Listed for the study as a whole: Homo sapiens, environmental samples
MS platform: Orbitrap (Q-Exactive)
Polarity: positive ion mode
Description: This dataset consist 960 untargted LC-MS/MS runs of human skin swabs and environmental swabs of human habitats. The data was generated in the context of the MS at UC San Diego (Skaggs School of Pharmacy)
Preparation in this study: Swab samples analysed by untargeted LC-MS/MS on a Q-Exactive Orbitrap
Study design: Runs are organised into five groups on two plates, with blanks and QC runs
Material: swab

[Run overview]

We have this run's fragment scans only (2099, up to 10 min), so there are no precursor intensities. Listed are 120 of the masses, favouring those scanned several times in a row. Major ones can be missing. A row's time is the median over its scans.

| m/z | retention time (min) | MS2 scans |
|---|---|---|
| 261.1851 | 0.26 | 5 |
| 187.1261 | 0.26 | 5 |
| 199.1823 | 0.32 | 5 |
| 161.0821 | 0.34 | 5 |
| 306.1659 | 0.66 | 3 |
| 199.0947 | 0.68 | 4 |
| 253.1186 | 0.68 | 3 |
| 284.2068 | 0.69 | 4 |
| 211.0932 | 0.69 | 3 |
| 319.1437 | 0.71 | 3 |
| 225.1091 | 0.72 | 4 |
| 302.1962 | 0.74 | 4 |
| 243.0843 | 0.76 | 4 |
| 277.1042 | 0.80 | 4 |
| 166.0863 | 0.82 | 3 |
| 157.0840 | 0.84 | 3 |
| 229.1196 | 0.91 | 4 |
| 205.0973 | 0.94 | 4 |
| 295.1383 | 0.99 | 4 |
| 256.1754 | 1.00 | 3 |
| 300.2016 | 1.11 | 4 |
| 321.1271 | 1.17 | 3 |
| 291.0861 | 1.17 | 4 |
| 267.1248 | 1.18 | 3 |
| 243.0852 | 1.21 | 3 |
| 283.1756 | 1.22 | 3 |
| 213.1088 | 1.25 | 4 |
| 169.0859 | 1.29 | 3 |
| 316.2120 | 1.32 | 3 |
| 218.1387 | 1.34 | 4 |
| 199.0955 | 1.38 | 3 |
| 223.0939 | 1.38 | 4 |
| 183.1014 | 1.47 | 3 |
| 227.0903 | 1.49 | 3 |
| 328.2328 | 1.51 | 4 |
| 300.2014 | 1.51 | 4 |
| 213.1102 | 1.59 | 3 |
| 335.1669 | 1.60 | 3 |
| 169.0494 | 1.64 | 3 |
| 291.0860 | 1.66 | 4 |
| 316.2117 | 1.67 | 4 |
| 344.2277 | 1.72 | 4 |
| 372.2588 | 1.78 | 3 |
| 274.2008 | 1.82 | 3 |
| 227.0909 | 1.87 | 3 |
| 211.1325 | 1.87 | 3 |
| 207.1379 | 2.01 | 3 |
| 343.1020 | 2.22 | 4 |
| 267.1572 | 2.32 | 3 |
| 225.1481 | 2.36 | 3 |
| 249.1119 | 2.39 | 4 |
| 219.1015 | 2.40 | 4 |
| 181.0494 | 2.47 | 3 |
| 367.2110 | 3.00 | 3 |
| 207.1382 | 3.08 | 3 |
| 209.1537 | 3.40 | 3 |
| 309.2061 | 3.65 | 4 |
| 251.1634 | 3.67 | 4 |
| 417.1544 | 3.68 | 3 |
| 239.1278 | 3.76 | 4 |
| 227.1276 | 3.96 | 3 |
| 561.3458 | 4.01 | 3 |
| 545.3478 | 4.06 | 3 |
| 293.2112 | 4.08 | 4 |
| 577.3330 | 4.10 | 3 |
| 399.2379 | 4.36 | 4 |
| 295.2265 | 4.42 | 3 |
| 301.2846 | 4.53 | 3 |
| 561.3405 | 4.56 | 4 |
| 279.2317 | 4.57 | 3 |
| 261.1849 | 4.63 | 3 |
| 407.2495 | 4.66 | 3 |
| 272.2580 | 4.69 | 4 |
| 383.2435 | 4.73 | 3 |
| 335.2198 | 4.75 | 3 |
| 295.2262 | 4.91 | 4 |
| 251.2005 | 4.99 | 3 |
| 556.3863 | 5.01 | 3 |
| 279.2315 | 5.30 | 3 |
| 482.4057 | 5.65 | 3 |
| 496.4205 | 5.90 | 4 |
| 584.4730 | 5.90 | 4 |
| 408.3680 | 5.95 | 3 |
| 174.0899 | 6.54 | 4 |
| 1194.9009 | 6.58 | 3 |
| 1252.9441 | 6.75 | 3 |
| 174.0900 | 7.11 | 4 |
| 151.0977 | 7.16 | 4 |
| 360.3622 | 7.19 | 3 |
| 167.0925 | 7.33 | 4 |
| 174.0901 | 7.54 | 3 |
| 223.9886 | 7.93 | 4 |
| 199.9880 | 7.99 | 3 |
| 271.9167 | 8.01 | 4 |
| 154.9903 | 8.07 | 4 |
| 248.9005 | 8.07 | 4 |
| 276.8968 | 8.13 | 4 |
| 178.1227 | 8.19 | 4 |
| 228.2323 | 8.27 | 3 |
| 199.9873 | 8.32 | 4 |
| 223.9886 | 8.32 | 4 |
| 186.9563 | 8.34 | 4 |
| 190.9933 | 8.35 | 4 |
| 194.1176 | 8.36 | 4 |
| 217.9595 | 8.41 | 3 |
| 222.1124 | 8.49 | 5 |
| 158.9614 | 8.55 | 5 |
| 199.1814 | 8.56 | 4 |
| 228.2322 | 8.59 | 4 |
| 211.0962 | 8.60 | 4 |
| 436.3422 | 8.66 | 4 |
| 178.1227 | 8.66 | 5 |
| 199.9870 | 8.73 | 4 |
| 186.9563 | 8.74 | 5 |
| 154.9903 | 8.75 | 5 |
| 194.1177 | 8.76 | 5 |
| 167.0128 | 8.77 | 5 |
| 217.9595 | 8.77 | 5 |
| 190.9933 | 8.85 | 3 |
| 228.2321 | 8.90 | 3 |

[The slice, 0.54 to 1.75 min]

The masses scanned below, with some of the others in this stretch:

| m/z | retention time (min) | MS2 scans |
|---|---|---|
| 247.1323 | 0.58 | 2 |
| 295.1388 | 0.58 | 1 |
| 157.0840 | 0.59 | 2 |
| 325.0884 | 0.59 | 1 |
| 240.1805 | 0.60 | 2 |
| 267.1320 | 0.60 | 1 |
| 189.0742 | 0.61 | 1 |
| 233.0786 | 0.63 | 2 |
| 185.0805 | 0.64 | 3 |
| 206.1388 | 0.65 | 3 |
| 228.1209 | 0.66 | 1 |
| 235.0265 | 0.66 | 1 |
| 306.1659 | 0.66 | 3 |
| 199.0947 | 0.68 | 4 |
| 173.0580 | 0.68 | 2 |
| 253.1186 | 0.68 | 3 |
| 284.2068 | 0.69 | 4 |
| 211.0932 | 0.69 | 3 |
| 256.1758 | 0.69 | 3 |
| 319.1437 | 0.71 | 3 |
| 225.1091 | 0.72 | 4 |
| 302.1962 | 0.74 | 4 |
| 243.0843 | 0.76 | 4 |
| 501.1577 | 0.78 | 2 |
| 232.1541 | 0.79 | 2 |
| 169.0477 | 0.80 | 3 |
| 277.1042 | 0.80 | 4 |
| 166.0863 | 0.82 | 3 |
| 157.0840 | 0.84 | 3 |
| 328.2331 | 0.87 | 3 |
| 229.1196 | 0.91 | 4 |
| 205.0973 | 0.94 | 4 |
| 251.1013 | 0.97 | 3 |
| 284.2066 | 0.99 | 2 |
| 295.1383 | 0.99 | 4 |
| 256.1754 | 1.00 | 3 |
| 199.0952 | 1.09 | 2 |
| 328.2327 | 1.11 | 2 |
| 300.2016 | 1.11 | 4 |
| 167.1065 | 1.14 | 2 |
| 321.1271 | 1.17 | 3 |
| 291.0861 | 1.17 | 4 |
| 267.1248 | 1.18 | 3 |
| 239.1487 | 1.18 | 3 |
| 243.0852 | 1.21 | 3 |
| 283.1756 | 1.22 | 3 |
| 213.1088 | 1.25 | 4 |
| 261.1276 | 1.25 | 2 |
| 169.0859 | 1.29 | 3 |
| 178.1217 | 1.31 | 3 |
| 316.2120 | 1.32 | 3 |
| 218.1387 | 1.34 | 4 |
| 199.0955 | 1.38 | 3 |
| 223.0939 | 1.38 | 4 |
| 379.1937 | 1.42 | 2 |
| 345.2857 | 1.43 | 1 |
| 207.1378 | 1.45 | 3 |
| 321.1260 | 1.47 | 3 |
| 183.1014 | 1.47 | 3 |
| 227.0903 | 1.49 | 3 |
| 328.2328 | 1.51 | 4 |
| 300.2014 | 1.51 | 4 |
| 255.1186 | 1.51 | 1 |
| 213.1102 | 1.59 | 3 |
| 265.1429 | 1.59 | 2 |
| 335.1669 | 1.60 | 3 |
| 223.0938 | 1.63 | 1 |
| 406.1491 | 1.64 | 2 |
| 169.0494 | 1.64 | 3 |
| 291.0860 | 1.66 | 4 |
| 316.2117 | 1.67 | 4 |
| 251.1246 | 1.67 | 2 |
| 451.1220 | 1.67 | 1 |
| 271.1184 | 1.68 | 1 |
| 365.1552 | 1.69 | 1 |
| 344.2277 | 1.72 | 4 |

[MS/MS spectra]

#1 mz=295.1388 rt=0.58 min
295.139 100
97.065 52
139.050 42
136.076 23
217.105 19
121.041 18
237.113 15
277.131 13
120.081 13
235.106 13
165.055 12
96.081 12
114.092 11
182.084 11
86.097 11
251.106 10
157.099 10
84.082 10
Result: Small ions: 139.050 C6H7N2O2+, 120.081 C8H10N+, 114.092 C6H12NO+, 97.065 C6H9O+, 96.081 C6H10N+, 86.097 C5H12N+.

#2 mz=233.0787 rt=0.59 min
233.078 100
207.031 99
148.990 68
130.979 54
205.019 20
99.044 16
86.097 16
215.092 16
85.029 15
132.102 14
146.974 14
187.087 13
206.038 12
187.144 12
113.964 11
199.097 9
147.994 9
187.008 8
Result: Small ions: 99.044 C5H7O2+, 86.097 C5H12N+, 85.029 C4H5O2+.

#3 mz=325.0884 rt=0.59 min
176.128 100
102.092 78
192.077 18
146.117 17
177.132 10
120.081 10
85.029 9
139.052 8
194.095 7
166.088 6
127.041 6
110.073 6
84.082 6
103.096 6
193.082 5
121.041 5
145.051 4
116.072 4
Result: Best ion formula, uncertain: C13H18NaO8+. A better scan would help confirm this. Some main peaks are unassigned, so the spectrum may be mixed.

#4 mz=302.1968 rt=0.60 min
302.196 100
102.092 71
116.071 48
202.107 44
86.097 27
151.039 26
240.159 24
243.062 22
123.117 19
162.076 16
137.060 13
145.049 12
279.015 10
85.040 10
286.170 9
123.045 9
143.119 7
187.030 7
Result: Tentatively CC1(C)CC(OC(=O)CCC(=O)O)CC(C)(C)N1CCO (C15H27NO5, [M+H]+). A better scan would help confirm this.
Fragment ions: 302.196 precursor; 240.159 C13H22NO3+ (loss of C2H6O2); 202.107 C9H16NO4+; 162.076 C6H12NO4+; 151.039 C8H7O3+; 145.049 C6H9O4+; 137.060 C8H9O2+; 123.117 C9H15+; 116.071 C5H10NO2+; 102.092 C5H12NO+; 86.097 C5H12N+
Candidates for C15H27NO5 [M+H]+, with the chance of each: 64% CC1(C)CC(OC(=O)CCC(=O)O)CC(C)(C)N1CCO; 36% none of these

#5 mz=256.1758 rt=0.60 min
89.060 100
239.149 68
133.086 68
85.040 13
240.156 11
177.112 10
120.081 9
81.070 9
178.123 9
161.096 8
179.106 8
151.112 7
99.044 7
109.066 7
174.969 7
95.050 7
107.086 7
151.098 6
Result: Likely pentaethylene glycol, OCCOCCOCCOCCOCCO (C10H22O6, [M+NH4]+). Class: Organooxygen compounds.
Fragment ions: 239.149 C10H23O6+ (loss of NH3); 177.112 C8H17O4+ (*CCOCCOCCOCCO); 133.086 C6H13O3+ (*CCOCCOCCO); 107.086 C8H11+; 99.044 C5H7O2+; 95.050 C6H7O+; 89.060 C4H9O2+ (*CCOCCO); 81.070 C6H9+
Candidates for C10H22O6 [M+NH4]+, with the chance of each: 84% pentaethylene glycol, OCCOCCOCCOCCOCCO; 16% none of these

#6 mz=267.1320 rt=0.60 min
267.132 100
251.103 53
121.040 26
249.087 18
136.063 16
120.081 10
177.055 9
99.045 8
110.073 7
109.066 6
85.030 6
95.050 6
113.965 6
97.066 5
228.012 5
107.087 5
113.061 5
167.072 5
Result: Best ion formula, uncertain: C11H20N2NaO4+. The call may need more than this one scan.

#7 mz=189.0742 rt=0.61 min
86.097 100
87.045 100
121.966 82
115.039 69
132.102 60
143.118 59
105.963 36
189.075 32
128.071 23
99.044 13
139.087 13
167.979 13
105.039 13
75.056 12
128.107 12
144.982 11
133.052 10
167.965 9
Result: Best ion formula, uncertain: C11H10NO2+. The selected precursor is its M+1 isotope peak.

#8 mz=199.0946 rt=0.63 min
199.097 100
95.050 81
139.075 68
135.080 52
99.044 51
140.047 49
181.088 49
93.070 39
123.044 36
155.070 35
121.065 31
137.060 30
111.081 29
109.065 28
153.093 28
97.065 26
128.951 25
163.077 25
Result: Small ions: 123.044 C7H7O2+.

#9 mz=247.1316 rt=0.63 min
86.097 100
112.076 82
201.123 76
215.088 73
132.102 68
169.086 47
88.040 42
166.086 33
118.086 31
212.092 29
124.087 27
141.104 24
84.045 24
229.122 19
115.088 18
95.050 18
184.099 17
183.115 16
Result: Mass differences fit H2O to 229.122, CH2O2 + H2O to 183.115, C6H6 to 169.086. Small ions: 112.076 C6H10NO+, 86.097 C5H12N+, 84.045 C4H6NO+.

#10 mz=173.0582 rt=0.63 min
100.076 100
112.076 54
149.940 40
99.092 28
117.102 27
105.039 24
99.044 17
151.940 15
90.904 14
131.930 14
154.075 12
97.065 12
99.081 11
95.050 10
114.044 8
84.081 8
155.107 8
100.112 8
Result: Small ions: 99.044 C5H7O2+, 97.065 C6H9O+, 95.050 C6H7O+, 84.081 C5H10N+.

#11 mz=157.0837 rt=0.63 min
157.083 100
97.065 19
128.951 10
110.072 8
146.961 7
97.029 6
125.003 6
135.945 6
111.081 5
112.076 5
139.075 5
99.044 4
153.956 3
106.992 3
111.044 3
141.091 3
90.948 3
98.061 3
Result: Best ion formula, uncertain: C6H14NaO3+. The call may need more than this one scan.

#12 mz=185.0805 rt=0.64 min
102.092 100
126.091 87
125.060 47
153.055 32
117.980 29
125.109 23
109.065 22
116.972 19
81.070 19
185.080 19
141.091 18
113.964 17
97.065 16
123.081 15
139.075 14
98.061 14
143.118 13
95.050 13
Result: C9H13O4+; most likely C9H12O4 as [M+H]+. No structure assigned. Some main peaks are unassigned, so the spectrum may be mixed.

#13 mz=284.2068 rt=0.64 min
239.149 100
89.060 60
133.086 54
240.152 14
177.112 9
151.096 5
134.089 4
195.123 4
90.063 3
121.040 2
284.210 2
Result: Tentatively 3,6,9,12,15-Pentaoxaheptadecan-1-ol, CCOCCOCCOCCOCCOCCO (C12H26O6, [M+NH4]+). Class: Organooxygen compounds.
Fragment ions: 284.210 precursor; 239.149 C10H23O6+ (loss of C2H7N); 151.096 C6H15O4+; 133.086 C6H13O3+; 89.060 C4H9O2+
Candidates for C12H26O6 [M+NH4]+, with the chance of each: 55% 3,6,9,12,15-Pentaoxaheptadecan-1-ol, CCOCCOCCOCCOCCOCCO; 45% none of these

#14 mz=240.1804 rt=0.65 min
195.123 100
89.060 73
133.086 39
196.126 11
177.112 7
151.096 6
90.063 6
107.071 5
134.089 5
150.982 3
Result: Likely 3,6,9,12-Tetraoxatetradecan-1-ol, CCOCCOCCOCCOCCO (C10H22O5, [M+NH4]+). Class: Organooxygen compounds.
Fragment ions: 195.123 C8H19O5+ (loss of C2H7N); 177.112 C8H17O4+; 151.096 C6H15O4+ (*OCCOCCOCCO); 107.071 C4H11O3+ (*OCCOCCO); 89.060 C4H9O2+
Candidates for C10H22O5 [M+NH4]+, with the chance of each: 73% 3,6,9,12-Tetraoxatetradecan-1-ol, CCOCCOCCOCCOCCO; 27% none of these

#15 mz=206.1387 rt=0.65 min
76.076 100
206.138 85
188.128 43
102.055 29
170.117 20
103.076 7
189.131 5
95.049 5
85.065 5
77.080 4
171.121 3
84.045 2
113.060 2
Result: Dexpanthenol, C9H19NO4, [M+H]+, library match (level 2). SMILES OCCCNC(=O)C(O)C(C)(C)CO No standard was run, so an isomer is possible. (Lipids and lipid-like molecules / Fatty Acyls).
Fragment ions: 206.138 precursor; 188.128 C9H18NO3+ (loss of H2O); 170.117 C9H16NO2+ (loss of 2 H2O); 113.060 C6H9O2+; 103.076 C5H11O2+ (*C(O)C(C)(C)CO); 102.055 C4H8NO2+ (*C(=O)NCCCO); 95.049 C6H7O+; 85.065 C5H9O+; 84.045 C4H6NO+; 76.076 C3H10NO+

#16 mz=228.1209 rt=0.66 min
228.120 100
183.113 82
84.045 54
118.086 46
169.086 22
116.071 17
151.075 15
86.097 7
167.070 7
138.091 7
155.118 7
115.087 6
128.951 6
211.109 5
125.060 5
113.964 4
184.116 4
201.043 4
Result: Appears at about the same time as scan 15, and together they fit one molecule, C9H19NO4, as [M+H]+ there and [M+Na]+ here. That would make the ion C9H19NNaO4+.
Fragment ions: 228.120 precursor; 169.086 C9H13O3+; 151.075 C9H11O2+; 138.091 C8H12NO+; 125.060 C7H9O2+; 118.086 C5H12NO2+; 116.071 C5H10NO2+; 86.097 C5H12N+; 84.045 C4H6NO+

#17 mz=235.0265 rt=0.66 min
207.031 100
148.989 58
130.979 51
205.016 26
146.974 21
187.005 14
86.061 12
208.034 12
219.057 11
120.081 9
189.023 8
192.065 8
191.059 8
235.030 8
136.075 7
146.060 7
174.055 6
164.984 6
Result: Likely iron adduct ion: FeC7H15O5+.

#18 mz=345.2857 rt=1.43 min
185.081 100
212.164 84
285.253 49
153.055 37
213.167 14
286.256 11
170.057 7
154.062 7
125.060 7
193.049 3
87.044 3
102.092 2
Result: Candidate ion formulas, none certain: C17H37N4O3+ 0.21.

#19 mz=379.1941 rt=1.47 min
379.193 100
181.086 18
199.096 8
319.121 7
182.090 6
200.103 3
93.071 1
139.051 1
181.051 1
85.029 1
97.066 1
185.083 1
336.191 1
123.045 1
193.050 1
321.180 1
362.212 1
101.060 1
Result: Best ion formula, uncertain: C16H28N4NaO5+. This ion alone may not settle the call.
Fragment ions: 379.193 precursor; 336.191 C15H27N3NaO4+ (loss of HNCO); 321.180 C15H26N2NaO4+ (loss of CH2N2O); 200.103 C8H14N3O3+; 185.083 C10H9N4+; 181.086 C10H13O3+; 139.051 C6H7N2O2+; 101.060 C5H9O2+; 93.071 C7H9+; 85.029 C4H5O2+

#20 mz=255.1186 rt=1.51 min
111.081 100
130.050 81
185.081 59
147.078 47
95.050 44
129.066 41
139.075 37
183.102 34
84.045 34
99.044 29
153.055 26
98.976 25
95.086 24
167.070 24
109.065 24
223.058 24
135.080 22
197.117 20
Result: Best ion formula, uncertain: C11H20NaO5+. This ion alone may not settle the call.

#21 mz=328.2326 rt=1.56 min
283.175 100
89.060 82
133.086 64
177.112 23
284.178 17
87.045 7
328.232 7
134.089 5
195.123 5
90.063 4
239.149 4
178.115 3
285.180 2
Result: Tentatively CCOCCOCCOCCOCCOCCOCCO (C14H30O7, [M+NH4]+). Class: Organooxygen compounds.
Fragment ions: 328.232 precursor; 283.175 C12H27O7+ (loss of C2H7N); 239.149 C10H23O6+ (loss of C4H11NO); 195.123 C8H19O5+; 177.112 C8H17O4+; 133.086 C6H13O3+; 89.060 C4H9O2+; 87.045 C4H7O2+
Candidates for C14H30O7 [M+NH4]+, with the chance of each: 62% CCOCCOCCOCCOCCOCCOCCO; 38% none of these

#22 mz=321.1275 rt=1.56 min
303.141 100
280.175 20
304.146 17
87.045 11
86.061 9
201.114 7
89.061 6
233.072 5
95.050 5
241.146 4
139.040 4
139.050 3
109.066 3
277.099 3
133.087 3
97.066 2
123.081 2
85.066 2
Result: Small ions: 89.061 C4H9O2+, 87.045 C4H7O2+.

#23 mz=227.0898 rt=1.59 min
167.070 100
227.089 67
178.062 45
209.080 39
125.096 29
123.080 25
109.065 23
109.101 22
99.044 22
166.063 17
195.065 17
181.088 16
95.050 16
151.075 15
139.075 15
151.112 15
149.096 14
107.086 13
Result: Mass differences fit H2O to 209.080, CH4O to 195.065, C2H4O2 to 167.070. Small ions: 109.101 C8H13+, 109.065 C7H9O+, 107.086 C8H11+, 99.044 C5H7O2+, 95.050 C6H7O+. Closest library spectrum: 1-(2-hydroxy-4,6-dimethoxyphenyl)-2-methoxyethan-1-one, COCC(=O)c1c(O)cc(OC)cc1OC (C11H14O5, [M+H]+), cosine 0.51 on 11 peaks; too weak to name it.

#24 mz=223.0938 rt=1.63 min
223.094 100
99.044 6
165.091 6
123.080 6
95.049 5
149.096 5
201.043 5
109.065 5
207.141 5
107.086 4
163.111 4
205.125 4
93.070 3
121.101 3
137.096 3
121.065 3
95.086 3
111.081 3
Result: Best ion formula, uncertain: C10H16NaO4+.
Fragment ions: 223.094 precursor; 165.091 C10H13O2+; 149.096 C10H13O+; 137.096 C9H13O+ (loss of CH3NaO3); 123.080 C8H11O+; 121.101 C9H13+; 121.065 C8H9O+; 111.081 C7H11O+; 109.065 C7H9O+; 107.086 C8H11+; 99.044 C5H7O2+; 95.086 C7H11+; 95.049 C6H7O+; 93.070 C7H9+

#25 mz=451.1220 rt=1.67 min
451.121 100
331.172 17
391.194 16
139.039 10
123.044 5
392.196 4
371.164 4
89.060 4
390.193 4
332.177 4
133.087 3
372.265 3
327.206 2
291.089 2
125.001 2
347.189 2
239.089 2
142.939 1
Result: Mass differences fit SO3 to 371.164. Small ions: 123.044 C7H7O2+, 89.060 C4H9O2+.

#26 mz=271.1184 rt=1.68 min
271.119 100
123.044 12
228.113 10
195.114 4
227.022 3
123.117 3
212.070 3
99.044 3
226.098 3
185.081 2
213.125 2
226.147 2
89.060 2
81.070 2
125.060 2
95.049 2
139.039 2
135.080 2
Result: Mass differences fit HNCO to 228.113, CH3NO to 226.098, C6H10O4 to 125.060. Small ions: 123.117 C9H15+, 99.044 C5H7O2+, 95.049 C6H7O+, 89.060 C4H9O2+, 81.070 C6H9+.

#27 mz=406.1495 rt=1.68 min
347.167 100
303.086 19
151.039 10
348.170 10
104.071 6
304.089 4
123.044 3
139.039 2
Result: Best ion formula, uncertain: C20H24NO8+. Some main peaks are unassigned, so the spectrum may be mixed.

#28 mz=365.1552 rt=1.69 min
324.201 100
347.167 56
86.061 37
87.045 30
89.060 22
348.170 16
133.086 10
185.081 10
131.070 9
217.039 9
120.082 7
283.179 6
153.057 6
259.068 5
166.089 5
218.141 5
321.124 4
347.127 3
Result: Small ions: 89.060 C4H9O2+, 87.045 C4H7O2+, 86.061 C4H8NO+.

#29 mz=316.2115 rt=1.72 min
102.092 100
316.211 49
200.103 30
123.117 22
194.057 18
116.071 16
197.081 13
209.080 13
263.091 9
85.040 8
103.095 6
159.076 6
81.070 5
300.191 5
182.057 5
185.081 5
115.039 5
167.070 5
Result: C16H30NO5+; most likely C16H29NO5 as [M+H]+. No structure assigned.
Fragment ions: 316.211 precursor; 185.081 C9H13O4+; 167.070 C9H11O3+; 123.117 C9H15+; 116.071 C5H10NO2+; 115.039 C5H7O3+; 102.092 C5H12NO+; 81.070 C6H9+
Candidates for C16H29NO5 [M+H]+, with the chance of each: 13% COC(=O)CCC(=O)OCCN1C(C)(C)CC(O)CC1(C)C; 87% none of these

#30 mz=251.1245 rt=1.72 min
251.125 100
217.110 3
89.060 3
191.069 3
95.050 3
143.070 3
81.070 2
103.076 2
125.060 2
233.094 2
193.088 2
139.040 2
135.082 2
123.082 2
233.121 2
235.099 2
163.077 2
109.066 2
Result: Composition C12H20NaO4+; not identified further. A better scan would help confirm this.

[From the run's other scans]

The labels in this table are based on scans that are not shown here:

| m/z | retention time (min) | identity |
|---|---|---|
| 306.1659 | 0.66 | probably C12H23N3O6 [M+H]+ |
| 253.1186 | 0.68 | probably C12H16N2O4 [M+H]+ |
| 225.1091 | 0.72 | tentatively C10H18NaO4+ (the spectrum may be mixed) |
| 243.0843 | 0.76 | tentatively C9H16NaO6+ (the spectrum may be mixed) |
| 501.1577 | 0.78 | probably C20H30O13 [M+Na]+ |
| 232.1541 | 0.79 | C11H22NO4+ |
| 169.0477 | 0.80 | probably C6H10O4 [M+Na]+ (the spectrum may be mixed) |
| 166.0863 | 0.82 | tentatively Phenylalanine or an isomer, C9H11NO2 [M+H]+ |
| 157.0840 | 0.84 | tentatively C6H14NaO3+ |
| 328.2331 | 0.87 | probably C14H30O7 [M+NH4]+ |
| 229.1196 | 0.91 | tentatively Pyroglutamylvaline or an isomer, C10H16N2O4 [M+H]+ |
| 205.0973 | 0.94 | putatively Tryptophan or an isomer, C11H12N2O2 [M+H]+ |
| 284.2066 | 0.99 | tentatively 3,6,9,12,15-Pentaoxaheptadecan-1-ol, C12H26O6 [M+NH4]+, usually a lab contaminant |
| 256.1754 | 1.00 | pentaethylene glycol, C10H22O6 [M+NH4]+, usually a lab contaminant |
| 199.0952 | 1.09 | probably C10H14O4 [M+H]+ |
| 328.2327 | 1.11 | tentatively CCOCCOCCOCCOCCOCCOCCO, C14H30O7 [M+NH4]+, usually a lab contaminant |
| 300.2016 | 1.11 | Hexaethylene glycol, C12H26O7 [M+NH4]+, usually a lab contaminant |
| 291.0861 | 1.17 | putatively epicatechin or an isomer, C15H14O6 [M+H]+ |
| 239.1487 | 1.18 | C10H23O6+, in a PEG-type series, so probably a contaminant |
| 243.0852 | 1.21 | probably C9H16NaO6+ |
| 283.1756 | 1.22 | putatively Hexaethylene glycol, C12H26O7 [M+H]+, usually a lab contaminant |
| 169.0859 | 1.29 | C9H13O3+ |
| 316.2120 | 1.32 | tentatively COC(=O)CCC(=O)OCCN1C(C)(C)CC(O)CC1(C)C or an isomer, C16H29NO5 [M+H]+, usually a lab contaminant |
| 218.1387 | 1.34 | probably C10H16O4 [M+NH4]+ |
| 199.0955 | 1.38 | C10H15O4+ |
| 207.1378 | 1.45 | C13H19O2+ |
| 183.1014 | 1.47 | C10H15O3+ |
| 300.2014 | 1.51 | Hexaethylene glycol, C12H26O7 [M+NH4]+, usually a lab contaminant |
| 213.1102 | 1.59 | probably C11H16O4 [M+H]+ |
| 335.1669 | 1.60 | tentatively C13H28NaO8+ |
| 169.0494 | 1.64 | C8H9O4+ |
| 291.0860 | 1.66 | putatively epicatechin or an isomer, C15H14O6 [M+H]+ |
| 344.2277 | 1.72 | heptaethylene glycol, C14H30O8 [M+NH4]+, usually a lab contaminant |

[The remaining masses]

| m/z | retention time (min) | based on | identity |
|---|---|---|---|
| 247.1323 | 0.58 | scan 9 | no label |
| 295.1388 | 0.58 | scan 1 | no label |
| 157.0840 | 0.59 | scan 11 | tentatively C6H14NaO3+ |
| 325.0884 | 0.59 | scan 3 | tentatively C13H18NaO8+ (the spectrum may be mixed) |
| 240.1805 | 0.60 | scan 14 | likely 3,6,9,12-Tetraoxatetradecan-1-ol, C10H22O5 [M+NH4]+, usually a lab contaminant |
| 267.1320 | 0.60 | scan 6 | tentatively C11H20N2NaO4+ |
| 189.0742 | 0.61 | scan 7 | perhaps an isotope peak of C11H10NO2+ |
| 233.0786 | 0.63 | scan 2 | no label |
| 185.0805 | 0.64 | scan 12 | probably C9H12O4 [M+H]+ (the spectrum may be mixed) |
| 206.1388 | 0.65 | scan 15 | putatively Dexpanthenol, C9H19NO4 [M+H]+ |
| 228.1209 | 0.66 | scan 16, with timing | probably [M+Na]+ of the molecule that gives 206.1388 (putatively Dexpanthenol) |
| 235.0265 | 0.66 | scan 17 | probably an iron adduct ion |
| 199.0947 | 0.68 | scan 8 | no label |
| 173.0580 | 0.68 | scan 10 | no label |
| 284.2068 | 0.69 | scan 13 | tentatively 3,6,9,12,15-Pentaoxaheptadecan-1-ol, C12H26O6 [M+NH4]+, usually a lab contaminant |
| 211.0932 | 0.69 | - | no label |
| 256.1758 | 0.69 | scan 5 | likely pentaethylene glycol, C10H22O6 [M+NH4]+, usually a lab contaminant |
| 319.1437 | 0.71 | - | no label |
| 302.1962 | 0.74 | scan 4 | tentatively CC1(C)CC(OC(=O)CCC(=O)O)CC(C)(C)N1CCO, C15H27NO5 [M+H]+, usually a lab contaminant |
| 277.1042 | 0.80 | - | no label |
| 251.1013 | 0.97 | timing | probably [M+Na]+ of the molecule that gives 229.1196 (tentatively Pyroglutamylvaline or an isomer) |
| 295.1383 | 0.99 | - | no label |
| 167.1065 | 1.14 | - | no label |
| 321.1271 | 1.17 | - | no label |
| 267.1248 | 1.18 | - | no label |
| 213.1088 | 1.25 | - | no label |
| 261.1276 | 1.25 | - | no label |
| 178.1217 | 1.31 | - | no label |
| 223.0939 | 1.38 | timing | probably [M+Na]+ of the molecule that gives 218.1387 (C10H16O4) |
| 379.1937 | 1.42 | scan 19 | tentatively C16H28N4NaO5+ |
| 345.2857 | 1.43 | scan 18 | no label |
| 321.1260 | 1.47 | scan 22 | no label |
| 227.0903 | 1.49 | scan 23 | no label |
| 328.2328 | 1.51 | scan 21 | tentatively CCOCCOCCOCCOCCOCCOCCO, C14H30O7 [M+NH4]+, usually a lab contaminant |
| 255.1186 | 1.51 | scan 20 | tentatively C11H20NaO5+ |
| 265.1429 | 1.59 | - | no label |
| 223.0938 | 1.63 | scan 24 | tentatively C10H16NaO4+ |
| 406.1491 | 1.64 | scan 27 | tentatively C20H24NO8+ (the spectrum may be mixed) |
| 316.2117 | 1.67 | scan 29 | probably C16H29NO5 [M+H]+ |
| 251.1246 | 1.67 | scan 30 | probably C12H20NaO4+ |
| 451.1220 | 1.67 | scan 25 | no label |
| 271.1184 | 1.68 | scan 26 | no label |
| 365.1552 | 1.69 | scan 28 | no label |

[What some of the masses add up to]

- At 0.65 min, 2 masses probably come from one molecule, putatively Dexpanthenol (C9H19NO4): 206.1388 [M+H]+ and 228.1209 [M+Na]+.
- At 0.91 min, 2 masses probably come from one molecule, tentatively Pyroglutamylvaline or an isomer (C10H16N2O4): 229.1196 [M+H]+ and 251.1013 [M+Na]+.
- At 1.34 min, 2 masses probably come from one molecule, C10H16O4: 218.1387 [M+NH4]+ and 223.0939 [M+Na]+.